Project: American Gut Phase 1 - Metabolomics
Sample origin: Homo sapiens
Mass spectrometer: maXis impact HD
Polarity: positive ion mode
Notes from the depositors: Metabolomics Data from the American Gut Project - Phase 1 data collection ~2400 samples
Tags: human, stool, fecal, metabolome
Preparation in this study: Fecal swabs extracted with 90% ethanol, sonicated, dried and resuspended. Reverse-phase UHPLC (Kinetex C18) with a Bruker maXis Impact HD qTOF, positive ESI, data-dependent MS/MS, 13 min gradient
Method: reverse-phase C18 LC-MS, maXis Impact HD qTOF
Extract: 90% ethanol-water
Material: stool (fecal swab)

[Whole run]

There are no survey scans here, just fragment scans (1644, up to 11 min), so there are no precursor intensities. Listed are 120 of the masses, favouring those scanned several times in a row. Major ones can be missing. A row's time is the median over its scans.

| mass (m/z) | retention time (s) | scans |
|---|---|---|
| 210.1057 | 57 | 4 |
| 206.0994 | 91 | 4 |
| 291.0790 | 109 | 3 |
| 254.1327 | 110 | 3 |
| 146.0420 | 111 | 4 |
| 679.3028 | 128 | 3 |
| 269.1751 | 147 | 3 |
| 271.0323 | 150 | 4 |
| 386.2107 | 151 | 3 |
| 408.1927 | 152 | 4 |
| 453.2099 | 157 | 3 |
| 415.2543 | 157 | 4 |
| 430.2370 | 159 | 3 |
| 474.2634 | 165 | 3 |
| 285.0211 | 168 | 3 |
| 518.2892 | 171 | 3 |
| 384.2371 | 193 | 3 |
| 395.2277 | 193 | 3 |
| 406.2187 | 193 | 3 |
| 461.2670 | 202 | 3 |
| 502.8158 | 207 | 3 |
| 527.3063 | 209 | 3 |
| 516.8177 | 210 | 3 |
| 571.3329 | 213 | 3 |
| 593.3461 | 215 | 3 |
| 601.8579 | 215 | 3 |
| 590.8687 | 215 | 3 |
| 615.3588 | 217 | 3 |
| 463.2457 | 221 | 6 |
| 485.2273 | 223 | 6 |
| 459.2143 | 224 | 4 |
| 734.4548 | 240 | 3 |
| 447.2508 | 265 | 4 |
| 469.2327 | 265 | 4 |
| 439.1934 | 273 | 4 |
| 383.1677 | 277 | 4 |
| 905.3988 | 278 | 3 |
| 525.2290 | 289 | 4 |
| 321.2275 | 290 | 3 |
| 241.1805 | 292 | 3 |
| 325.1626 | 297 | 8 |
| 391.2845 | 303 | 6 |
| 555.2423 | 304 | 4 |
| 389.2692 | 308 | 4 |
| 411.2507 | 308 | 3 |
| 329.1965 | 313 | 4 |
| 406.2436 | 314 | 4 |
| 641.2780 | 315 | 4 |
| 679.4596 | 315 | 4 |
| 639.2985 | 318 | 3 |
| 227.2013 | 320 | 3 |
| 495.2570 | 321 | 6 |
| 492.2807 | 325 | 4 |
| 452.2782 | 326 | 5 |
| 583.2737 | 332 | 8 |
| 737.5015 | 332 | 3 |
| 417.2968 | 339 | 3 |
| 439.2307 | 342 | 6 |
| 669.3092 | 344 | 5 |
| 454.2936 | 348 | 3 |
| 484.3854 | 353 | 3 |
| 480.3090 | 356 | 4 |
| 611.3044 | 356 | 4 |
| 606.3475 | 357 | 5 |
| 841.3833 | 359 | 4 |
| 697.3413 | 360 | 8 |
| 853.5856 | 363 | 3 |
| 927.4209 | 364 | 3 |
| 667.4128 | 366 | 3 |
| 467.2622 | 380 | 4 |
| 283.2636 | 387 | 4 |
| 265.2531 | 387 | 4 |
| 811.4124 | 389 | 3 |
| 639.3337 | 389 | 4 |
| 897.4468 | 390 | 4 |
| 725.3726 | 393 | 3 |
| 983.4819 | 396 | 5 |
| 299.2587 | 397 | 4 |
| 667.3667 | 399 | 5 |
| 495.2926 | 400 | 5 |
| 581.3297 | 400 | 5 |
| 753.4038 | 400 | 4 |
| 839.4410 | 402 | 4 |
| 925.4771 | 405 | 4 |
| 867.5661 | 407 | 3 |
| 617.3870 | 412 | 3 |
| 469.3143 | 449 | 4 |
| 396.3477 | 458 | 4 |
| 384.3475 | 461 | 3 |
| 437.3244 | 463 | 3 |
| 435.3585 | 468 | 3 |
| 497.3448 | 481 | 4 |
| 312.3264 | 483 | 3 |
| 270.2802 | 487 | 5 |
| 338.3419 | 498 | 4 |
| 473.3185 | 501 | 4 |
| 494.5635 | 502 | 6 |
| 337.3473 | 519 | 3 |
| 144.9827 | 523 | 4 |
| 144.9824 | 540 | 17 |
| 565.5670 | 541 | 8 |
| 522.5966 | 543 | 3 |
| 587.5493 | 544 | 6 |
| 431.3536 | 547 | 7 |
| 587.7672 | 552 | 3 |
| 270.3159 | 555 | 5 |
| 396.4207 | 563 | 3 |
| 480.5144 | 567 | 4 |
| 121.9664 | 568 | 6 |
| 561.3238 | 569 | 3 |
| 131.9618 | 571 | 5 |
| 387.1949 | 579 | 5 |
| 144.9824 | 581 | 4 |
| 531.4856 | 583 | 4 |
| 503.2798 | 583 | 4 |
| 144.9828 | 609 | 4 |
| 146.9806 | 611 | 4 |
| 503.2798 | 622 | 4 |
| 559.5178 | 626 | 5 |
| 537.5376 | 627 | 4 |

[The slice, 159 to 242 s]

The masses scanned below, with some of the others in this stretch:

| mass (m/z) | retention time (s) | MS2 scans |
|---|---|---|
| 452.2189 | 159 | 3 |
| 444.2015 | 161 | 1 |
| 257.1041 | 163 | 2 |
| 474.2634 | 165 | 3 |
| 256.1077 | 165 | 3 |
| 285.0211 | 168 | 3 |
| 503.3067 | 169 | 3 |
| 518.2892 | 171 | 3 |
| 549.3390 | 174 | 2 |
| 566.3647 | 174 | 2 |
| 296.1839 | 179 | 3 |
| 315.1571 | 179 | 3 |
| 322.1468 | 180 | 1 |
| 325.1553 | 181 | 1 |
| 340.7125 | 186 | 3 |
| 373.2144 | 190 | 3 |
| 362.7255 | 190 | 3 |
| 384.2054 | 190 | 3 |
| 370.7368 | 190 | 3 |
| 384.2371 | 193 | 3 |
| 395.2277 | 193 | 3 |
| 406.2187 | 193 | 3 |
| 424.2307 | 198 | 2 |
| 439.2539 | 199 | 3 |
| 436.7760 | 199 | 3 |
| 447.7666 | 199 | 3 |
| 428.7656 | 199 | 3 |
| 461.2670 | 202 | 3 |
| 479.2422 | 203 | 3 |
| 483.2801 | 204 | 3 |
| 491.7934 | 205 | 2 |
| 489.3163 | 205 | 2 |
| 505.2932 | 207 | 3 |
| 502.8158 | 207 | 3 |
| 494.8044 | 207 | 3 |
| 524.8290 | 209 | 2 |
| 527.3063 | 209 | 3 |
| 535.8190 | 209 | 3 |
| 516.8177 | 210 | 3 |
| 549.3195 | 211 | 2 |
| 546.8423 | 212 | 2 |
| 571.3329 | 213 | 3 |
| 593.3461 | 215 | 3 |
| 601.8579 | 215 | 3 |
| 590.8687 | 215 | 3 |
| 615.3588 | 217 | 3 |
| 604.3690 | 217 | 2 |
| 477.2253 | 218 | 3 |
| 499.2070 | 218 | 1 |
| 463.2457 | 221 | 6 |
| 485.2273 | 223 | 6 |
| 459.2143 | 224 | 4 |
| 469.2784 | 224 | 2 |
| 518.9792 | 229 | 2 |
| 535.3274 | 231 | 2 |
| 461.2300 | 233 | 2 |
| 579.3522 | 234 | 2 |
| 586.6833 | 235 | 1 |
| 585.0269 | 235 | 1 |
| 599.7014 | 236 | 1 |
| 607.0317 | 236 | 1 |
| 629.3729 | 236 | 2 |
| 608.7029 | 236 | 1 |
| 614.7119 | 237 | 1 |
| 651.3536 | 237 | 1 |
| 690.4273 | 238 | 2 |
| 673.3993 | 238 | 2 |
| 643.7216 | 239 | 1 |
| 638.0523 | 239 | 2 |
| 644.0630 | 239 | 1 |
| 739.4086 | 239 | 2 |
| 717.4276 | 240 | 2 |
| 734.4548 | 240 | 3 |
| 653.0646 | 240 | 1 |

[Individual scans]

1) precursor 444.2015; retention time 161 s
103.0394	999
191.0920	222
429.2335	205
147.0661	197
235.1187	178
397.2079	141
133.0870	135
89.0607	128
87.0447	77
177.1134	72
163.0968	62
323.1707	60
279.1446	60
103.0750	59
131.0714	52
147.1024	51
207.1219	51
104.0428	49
Small ions: 103.0394 C4H7O3+, 87.0447 C4H7O2+.

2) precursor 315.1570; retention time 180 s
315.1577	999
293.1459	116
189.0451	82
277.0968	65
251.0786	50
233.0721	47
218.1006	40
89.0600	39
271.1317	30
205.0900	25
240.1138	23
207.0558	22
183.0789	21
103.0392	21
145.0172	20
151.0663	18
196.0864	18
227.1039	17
Likely metal adduct ion. Confidence 0.52.

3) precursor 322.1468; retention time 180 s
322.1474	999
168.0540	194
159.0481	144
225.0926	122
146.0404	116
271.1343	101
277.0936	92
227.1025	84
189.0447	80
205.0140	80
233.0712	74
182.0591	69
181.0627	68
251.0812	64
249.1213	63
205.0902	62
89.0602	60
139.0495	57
Small ions: 139.0495 C6H7N2O2+, 89.0602 C4H9O2+. Possible markers: 89.0602 (polyethylene glycol unit).

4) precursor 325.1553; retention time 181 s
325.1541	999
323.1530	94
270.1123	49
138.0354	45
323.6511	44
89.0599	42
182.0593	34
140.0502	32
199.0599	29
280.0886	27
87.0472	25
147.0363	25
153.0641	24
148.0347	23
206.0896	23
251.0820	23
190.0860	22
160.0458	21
Tentative composition C19H21N2O3+. This scan alone may not settle the call.

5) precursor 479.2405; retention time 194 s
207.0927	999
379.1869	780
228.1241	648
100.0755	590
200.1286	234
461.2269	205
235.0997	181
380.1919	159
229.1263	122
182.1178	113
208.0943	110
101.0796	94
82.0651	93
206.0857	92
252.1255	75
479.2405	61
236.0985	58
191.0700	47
Ion C25H31N6O4+, likely [M+H]+ of C25H30N6O4; structure open. Confidence 0.95.
Fragment ions: 479.2405 C25H31N6O4+ precursor; 461.2269 C25H29N6O3+; 379.1869 C20H23N6O2+; 235.0997 C16H13NO+•; 228.1241 C12H14N5+; 200.1286 C10H18NO3+; 191.0700 C11H11O3+; 182.1178 C10H16NO2+; 100.0755 C5H10NO+; 82.0651 C5H8N+

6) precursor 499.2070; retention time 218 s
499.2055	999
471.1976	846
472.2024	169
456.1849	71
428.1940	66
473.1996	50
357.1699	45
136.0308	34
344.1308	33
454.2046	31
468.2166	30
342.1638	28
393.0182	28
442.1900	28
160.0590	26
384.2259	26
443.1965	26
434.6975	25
Tentative composition C25H28N6NaO4+. Another ion of the same compound would help confirm this.

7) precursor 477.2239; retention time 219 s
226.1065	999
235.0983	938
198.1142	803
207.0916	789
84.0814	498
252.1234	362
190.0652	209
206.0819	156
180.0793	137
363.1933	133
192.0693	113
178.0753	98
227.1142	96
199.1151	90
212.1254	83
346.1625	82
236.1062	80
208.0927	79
Ion C25H29N6O4+, likely [M+H]+ of C25H28N6O4; structure open. Confidence 0.82.
Fragment ions: 236.1062 C16H14NO+; 235.0983 C14H11N4+; 227.1142 C9H15N4O3+; 226.1065 C11H16NO4+; 207.0916 C14H11N2+; 206.0819 C11H12NO3+; 198.1142 C13H14N2+•; 190.0652 C14H8N+; 84.0814 C5H10N+
Chance of each structure for C25H28N6O4 [M+H]+: O=C(O)CCCC(=O)NC1(C(=O)NCc2ccc(-c3ccccc3-c3nn[nH]n3)cc2)CCCC1 (in silico) 13%; none of these 87%

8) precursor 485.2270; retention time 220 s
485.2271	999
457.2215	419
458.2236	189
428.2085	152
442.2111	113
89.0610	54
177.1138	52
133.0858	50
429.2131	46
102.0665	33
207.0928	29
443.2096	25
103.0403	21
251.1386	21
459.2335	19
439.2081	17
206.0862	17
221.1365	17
Tentative composition C25H30N6NaO3+. This scan alone may not settle the call.

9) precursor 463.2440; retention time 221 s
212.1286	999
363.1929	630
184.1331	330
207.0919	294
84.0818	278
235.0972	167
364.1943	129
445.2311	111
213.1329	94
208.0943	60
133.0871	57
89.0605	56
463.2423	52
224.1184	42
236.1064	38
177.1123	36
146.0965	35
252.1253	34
Ion C25H31N6O3+, likely [M+H]+ of C25H30N6O3; structure open. Confidence 0.81.
Fragment ions: 463.2423 C25H31N6O3+ precursor; 445.2311 C25H29N6O2+; 235.0972 C14H11N4+; 224.1184 C14H14N3+; 212.1286 C11H18NO3+; 207.0919 C14H11N2+; 184.1331 C10H18NO2+

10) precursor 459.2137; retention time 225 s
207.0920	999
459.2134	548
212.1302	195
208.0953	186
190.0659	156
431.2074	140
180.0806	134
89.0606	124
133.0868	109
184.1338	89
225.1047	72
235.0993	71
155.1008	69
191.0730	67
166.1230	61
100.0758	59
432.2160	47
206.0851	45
Ion C25H27N6O3+, likely [M+H]+ of C25H26N6O3; structure open. Confidence 0.93.
Fragment ions: 459.2134 C25H27N6O3+ precursor; 212.1302 C14H16N2+•; 207.0920 C14H11N2+; 190.0659 C14H8N+; 184.1338 C10H18NO2+; 180.0806 C13H10N+; 166.1230 C10H16NO+; 100.0758 C5H10NO+

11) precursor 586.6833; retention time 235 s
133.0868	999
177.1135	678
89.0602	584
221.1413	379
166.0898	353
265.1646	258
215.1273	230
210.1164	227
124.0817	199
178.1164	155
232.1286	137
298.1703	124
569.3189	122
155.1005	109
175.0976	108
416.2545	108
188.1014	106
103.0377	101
Small ions: 89.0602 C4H9O2+. Possible markers: 89.0602 (polyethylene glycol unit).

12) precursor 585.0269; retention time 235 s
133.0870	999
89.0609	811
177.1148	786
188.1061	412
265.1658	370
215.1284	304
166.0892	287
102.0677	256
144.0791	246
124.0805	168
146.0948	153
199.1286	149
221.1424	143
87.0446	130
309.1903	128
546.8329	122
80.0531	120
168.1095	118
Small ions: 87.0446 C4H7O2+.

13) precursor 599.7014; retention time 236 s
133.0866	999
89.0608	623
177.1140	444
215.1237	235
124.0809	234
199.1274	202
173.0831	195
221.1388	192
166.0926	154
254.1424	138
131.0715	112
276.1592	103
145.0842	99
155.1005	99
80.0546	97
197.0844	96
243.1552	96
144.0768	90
No annotation.

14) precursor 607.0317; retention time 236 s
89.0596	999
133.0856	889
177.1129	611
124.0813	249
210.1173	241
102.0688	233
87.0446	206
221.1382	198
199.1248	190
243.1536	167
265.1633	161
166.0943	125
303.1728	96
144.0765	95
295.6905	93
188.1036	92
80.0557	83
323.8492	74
Small ions: 89.0596 C4H9O2+, 87.0446 C4H7O2+. Possible markers: 89.0596 (polyethylene glycol unit).

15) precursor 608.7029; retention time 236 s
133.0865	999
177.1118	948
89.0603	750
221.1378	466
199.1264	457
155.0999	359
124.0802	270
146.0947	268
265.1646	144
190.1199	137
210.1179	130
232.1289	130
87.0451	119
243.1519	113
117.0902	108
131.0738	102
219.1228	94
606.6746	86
Small ions: 89.0603 C4H9O2+. Possible markers: 89.0603 (polyethylene glycol unit).

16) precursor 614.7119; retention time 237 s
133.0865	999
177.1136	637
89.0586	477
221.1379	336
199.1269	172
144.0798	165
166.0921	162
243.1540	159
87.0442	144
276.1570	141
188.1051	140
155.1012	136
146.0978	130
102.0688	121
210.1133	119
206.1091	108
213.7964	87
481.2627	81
Small ions: 144.0798 C10H10N+, 89.0586 C4H9O2+, 87.0442 C4H7O2+. Possible markers: 89.0586 (polyethylene glycol unit).

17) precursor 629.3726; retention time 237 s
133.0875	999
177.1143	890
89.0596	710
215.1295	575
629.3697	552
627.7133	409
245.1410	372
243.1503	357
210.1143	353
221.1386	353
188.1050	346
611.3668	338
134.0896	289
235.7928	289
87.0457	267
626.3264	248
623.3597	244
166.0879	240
Tentative composition C29H57O14+. This scan alone may not settle the call. Some main peaks are unassigned, so the spectrum may be mixed.

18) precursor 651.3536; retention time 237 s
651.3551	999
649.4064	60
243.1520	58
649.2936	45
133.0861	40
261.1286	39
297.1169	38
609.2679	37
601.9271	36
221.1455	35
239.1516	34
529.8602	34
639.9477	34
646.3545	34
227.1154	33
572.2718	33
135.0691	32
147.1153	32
Tentative composition C29H56NaO14+. Another ion of the same compound would help confirm this.

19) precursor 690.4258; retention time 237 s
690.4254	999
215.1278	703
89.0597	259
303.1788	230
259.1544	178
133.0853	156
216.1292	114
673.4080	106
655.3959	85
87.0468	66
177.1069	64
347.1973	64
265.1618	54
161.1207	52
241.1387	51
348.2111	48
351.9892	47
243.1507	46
Ion C31H64NO15+, likely [M+NH4]+ of C31H60O15; structure open. This scan alone may not settle the call. Confidence 0.85.
Fragment ions: 690.4254 C31H64NO15+ precursor; 303.1788 C15H27O6+; 259.1544 C13H23O5+; 215.1278 C11H19O4+; 89.0597 C4H9O2+
Chance of each structure for C31H60O15 [M+NH4]+: O=C(O)CCCCCCCC(=O)OCCOCCOCCOCCOCCOCCOCCOCCOCCOCCOCCO (in silico) 16%; none of these 84%

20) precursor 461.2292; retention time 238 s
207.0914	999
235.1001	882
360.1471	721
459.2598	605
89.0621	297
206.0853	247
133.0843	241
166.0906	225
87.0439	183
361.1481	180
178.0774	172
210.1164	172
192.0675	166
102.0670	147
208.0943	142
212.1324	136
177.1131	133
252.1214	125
Tentative composition C25H29N6O3+. Confidence 0.64.
Fragment ions: 360.1471 C22H20N2O3+•; 252.1214 C11H16N4O3+•; 235.1001 C16H13NO+•; 207.0914 C14H11N2+; 192.0675 C13H8N2+•; 178.0774 C14H10+•; 87.0439 C4H7O2+
Chance of each structure for C25H28N6O3 [M+H]+: CCCc1nc(C(C)(C)O)c(C(=O)OC)n1Cc1ccc(-c2ccccc2-c2nn[nH]n2)cc1 31%; none of these 69%

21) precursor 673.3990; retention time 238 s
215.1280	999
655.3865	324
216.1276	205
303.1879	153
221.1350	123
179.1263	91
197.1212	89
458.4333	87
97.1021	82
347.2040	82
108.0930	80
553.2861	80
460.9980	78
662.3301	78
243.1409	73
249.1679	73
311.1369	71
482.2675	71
Elutes with scan 19, and the two masses fit one molecule, C31H60O15, as [M+NH4]+ there and [M+H]+ here. The ion is then C31H61O15+.
Fragment ions: 655.3865 C31H59O14+; 347.2040 C17H31O7+; 249.1679 C12H25O5+; 215.1280 C11H19O4+; 179.1263 C8H19O4+
Chance of each structure for C31H60O15 [M+H]+: C#CCOCCOCCOCCOCCOCCOCCOCCOCCOCCOCCOCCOCCOCCOCCO 10%; none of these 90%

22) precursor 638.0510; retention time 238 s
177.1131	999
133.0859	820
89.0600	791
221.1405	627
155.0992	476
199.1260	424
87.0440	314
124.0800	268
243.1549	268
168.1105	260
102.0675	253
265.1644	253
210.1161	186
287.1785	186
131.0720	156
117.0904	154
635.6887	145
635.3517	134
Small ions: 89.0600 C4H9O2+, 87.0440 C4H7O2+. Possible markers: 89.0600 (polyethylene glycol unit).

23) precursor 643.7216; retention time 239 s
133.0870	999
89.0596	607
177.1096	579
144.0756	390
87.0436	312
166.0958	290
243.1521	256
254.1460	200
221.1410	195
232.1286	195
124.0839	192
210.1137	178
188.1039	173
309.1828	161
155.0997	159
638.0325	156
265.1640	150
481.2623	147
Small ions: 144.0756 C5H10N3O2+, 89.0596 C4H9O2+, 87.0436 C4H7O2+. Possible markers: 89.0596 (polyethylene glycol unit).

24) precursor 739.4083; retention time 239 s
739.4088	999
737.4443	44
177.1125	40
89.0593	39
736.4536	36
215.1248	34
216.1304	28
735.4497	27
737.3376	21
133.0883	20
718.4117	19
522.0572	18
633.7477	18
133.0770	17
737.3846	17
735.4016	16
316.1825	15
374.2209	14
Ion formula C33H64NaO16+; adduct and structure open. Another ion of the same compound would help confirm this.

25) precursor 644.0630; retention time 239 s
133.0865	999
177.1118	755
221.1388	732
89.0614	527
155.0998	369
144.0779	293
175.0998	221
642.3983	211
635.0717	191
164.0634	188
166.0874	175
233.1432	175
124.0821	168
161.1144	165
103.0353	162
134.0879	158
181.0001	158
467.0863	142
Not annotated.

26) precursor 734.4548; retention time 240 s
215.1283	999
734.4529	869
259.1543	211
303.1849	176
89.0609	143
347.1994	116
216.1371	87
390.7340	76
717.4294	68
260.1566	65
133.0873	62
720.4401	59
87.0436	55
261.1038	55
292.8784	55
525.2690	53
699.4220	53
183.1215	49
Ion C33H68NO16+, likely [M+NH4]+ of C33H64O16; structure open. This scan alone may not settle the call. Confidence 0.83.
Fragment ions: 734.4529 C33H68NO16+ precursor; 720.4401 C32H66NO16+; 717.4294 C33H65O16+; 347.1994 C24H27O2+; 259.1543 C13H23O5+; 216.1371 C14H18NO+; 215.1283 C11H19O4+; 87.0436 C4H7O2+
Chance of each structure for C33H64O16 [M+NH4]+: O=C(O)CCCCCCCC(=O)OCCOCCOCCOCCOCCOCCOCCOCCOCCOCCOCCOCCO (in silico) 16%; none of these 84%

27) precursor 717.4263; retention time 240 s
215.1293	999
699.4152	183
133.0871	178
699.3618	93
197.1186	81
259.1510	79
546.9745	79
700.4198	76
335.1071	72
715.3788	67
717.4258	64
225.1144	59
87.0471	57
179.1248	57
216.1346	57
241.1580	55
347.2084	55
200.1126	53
Appears at about the same time as scan 26, and together they fit one molecule, C33H64O16, as [M+NH4]+ there and [M+H]+ here. That would make the ion C33H65O16+.

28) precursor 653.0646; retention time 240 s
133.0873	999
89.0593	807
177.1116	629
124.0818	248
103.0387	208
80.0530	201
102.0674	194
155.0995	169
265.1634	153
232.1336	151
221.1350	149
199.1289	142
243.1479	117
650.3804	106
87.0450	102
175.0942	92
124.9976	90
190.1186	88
Small ions: 103.0387 C4H7O3+, 89.0593 C4H9O2+. Possible markers: 89.0593 (polyethylene glycol unit).

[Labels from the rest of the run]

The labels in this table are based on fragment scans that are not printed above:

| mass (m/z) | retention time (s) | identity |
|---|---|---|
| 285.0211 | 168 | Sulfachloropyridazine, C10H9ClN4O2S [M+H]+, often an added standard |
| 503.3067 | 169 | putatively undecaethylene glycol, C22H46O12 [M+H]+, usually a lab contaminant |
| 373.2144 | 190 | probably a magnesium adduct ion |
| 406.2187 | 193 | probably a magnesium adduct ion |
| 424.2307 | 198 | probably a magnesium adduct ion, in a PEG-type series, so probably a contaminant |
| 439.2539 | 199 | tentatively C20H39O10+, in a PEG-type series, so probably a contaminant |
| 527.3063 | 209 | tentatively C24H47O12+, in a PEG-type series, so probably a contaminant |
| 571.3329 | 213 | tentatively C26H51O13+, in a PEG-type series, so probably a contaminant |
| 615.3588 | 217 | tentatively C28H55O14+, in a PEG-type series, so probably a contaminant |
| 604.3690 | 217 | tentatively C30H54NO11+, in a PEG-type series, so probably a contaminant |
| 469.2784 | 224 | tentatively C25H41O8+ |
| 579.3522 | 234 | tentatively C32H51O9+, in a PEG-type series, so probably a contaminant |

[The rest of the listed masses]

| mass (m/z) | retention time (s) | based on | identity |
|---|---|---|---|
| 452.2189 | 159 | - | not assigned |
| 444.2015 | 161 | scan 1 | not assigned |
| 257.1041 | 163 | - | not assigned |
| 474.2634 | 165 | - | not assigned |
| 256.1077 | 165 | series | probably a PEG-type polymer or detergent, one of a series 44.026 Da apart in neutral mass |
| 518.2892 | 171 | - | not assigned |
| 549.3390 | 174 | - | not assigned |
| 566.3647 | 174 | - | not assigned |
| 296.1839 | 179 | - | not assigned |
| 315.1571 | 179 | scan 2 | probably a metal adduct ion |
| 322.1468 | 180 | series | probably a PEG-type polymer or detergent, one of a series 44.026 Da apart in neutral mass |
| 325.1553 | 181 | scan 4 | tentatively C19H21N2O3+ |
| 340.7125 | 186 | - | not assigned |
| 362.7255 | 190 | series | probably a PEG-type polymer or detergent, one of a series 44.026 Da apart in neutral mass |
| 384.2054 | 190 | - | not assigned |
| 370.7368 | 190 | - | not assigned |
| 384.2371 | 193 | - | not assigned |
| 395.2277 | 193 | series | probably a PEG-type polymer or detergent, one of a series 44.026 Da apart in neutral mass |
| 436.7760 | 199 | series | probably a PEG-type polymer or detergent, one of a series 44.026 Da apart in neutral mass |
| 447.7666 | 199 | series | probably a PEG-type polymer or detergent, one of a series 44.026 Da apart in neutral mass |
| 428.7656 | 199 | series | probably a PEG-type polymer or detergent, one of a series 44.026 Da apart in neutral mass |
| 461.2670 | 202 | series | probably a PEG-type polymer or detergent, one of a series 44.026 Da apart in neutral mass |
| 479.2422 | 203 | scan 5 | probably C25H30N6O4 [M+H]+ |
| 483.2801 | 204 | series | probably a PEG-type polymer or detergent, one of a series 44.026 Da apart in neutral mass |
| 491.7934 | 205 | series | probably a PEG-type polymer or detergent, one of a series 44.026 Da apart in neutral mass |
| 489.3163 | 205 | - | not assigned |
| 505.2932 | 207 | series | probably a PEG-type polymer or detergent, one of a series 44.026 Da apart in neutral mass |
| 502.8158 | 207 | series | probably a PEG-type polymer or detergent, one of a series 44.026 Da apart in neutral mass |
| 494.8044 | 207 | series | probably a PEG-type polymer or detergent, one of a series 44.026 Da apart in neutral mass |
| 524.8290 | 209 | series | probably a PEG-type polymer or detergent, one of a series 44.026 Da apart in neutral mass |
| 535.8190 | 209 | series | probably a PEG-type polymer or detergent, one of a series 44.026 Da apart in neutral mass |
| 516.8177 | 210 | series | probably a PEG-type polymer or detergent, one of a series 44.026 Da apart in neutral mass |
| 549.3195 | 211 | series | probably a PEG-type polymer or detergent, one of a series 44.026 Da apart in neutral mass |
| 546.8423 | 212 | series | probably a PEG-type polymer or detergent, one of a series 44.026 Da apart in neutral mass |
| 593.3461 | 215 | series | probably a PEG-type polymer or detergent, one of a series 44.026 Da apart in neutral mass |
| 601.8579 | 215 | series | probably a PEG-type polymer or detergent, one of a series 44.026 Da apart in neutral mass |
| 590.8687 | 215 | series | probably a PEG-type polymer or detergent, one of a series 44.026 Da apart in neutral mass |
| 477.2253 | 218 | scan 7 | probably C25H28N6O4 [M+H]+ |
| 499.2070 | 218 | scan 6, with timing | probably [M+Na]+ of the molecule that gives 477.2253 (C25H28N6O4) |
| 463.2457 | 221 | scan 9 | probably C25H30N6O3 [M+H]+ |
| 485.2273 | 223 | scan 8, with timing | probably [M+Na]+ of the molecule that gives 463.2457 (C25H30N6O3) |
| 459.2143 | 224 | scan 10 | probably C25H26N6O3 [M+H]+ |
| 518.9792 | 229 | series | probably a PEG-type polymer or detergent, one of a series 44.026 Da apart in neutral mass |
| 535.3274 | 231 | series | probably a PEG-type polymer or detergent, one of a series 44.026 Da apart in neutral mass |
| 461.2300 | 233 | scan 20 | tentatively C25H29N6O3+ |
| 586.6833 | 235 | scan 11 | not assigned |
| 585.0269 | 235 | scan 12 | not assigned |
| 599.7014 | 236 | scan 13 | not assigned |
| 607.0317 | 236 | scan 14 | not assigned |
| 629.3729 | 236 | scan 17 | tentatively C29H57O14+ (the spectrum may be mixed), in a PEG-type series, so probably a contaminant |
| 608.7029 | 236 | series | probably a PEG-type polymer or detergent, one of a series 44.026 Da apart in neutral mass |
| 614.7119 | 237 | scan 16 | not assigned |
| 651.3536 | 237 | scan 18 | tentatively C29H56NaO14+ |
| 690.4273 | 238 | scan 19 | probably C31H60O15 [M+NH4]+ |
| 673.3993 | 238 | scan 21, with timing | probably [M+H]+ of the molecule that gives 690.4273 (C31H60O15) |
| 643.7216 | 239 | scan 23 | not assigned |
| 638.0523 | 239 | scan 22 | not assigned |
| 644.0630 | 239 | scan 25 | not assigned |
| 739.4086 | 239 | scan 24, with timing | probably [M+Na]+ of the molecule that gives 734.4548 (C33H64O16) |
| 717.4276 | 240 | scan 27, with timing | probably [M+H]+ of the molecule that gives 734.4548 (C33H64O16) |
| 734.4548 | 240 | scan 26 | probably C33H64O16 [M+NH4]+ |
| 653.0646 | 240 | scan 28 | not assigned |

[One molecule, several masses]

- At 218 s, 2 masses probably come from one molecule, C25H28N6O4: 477.2253 [M+H]+ and 499.2070 [M+Na]+.
- At 221 s, 2 masses probably come from one molecule, C25H30N6O3: 463.2457 [M+H]+ and 485.2273 [M+Na]+.
- At 238 s, 2 masses probably come from one molecule, C31H60O15: 690.4273 [M+NH4]+ and 673.3993 [M+H]+.
- At 240 s, 3 masses probably come from one molecule, C33H64O16: 734.4548 [M+NH4]+, 717.4276 [M+H]+ and 739.4086 [M+Na]+.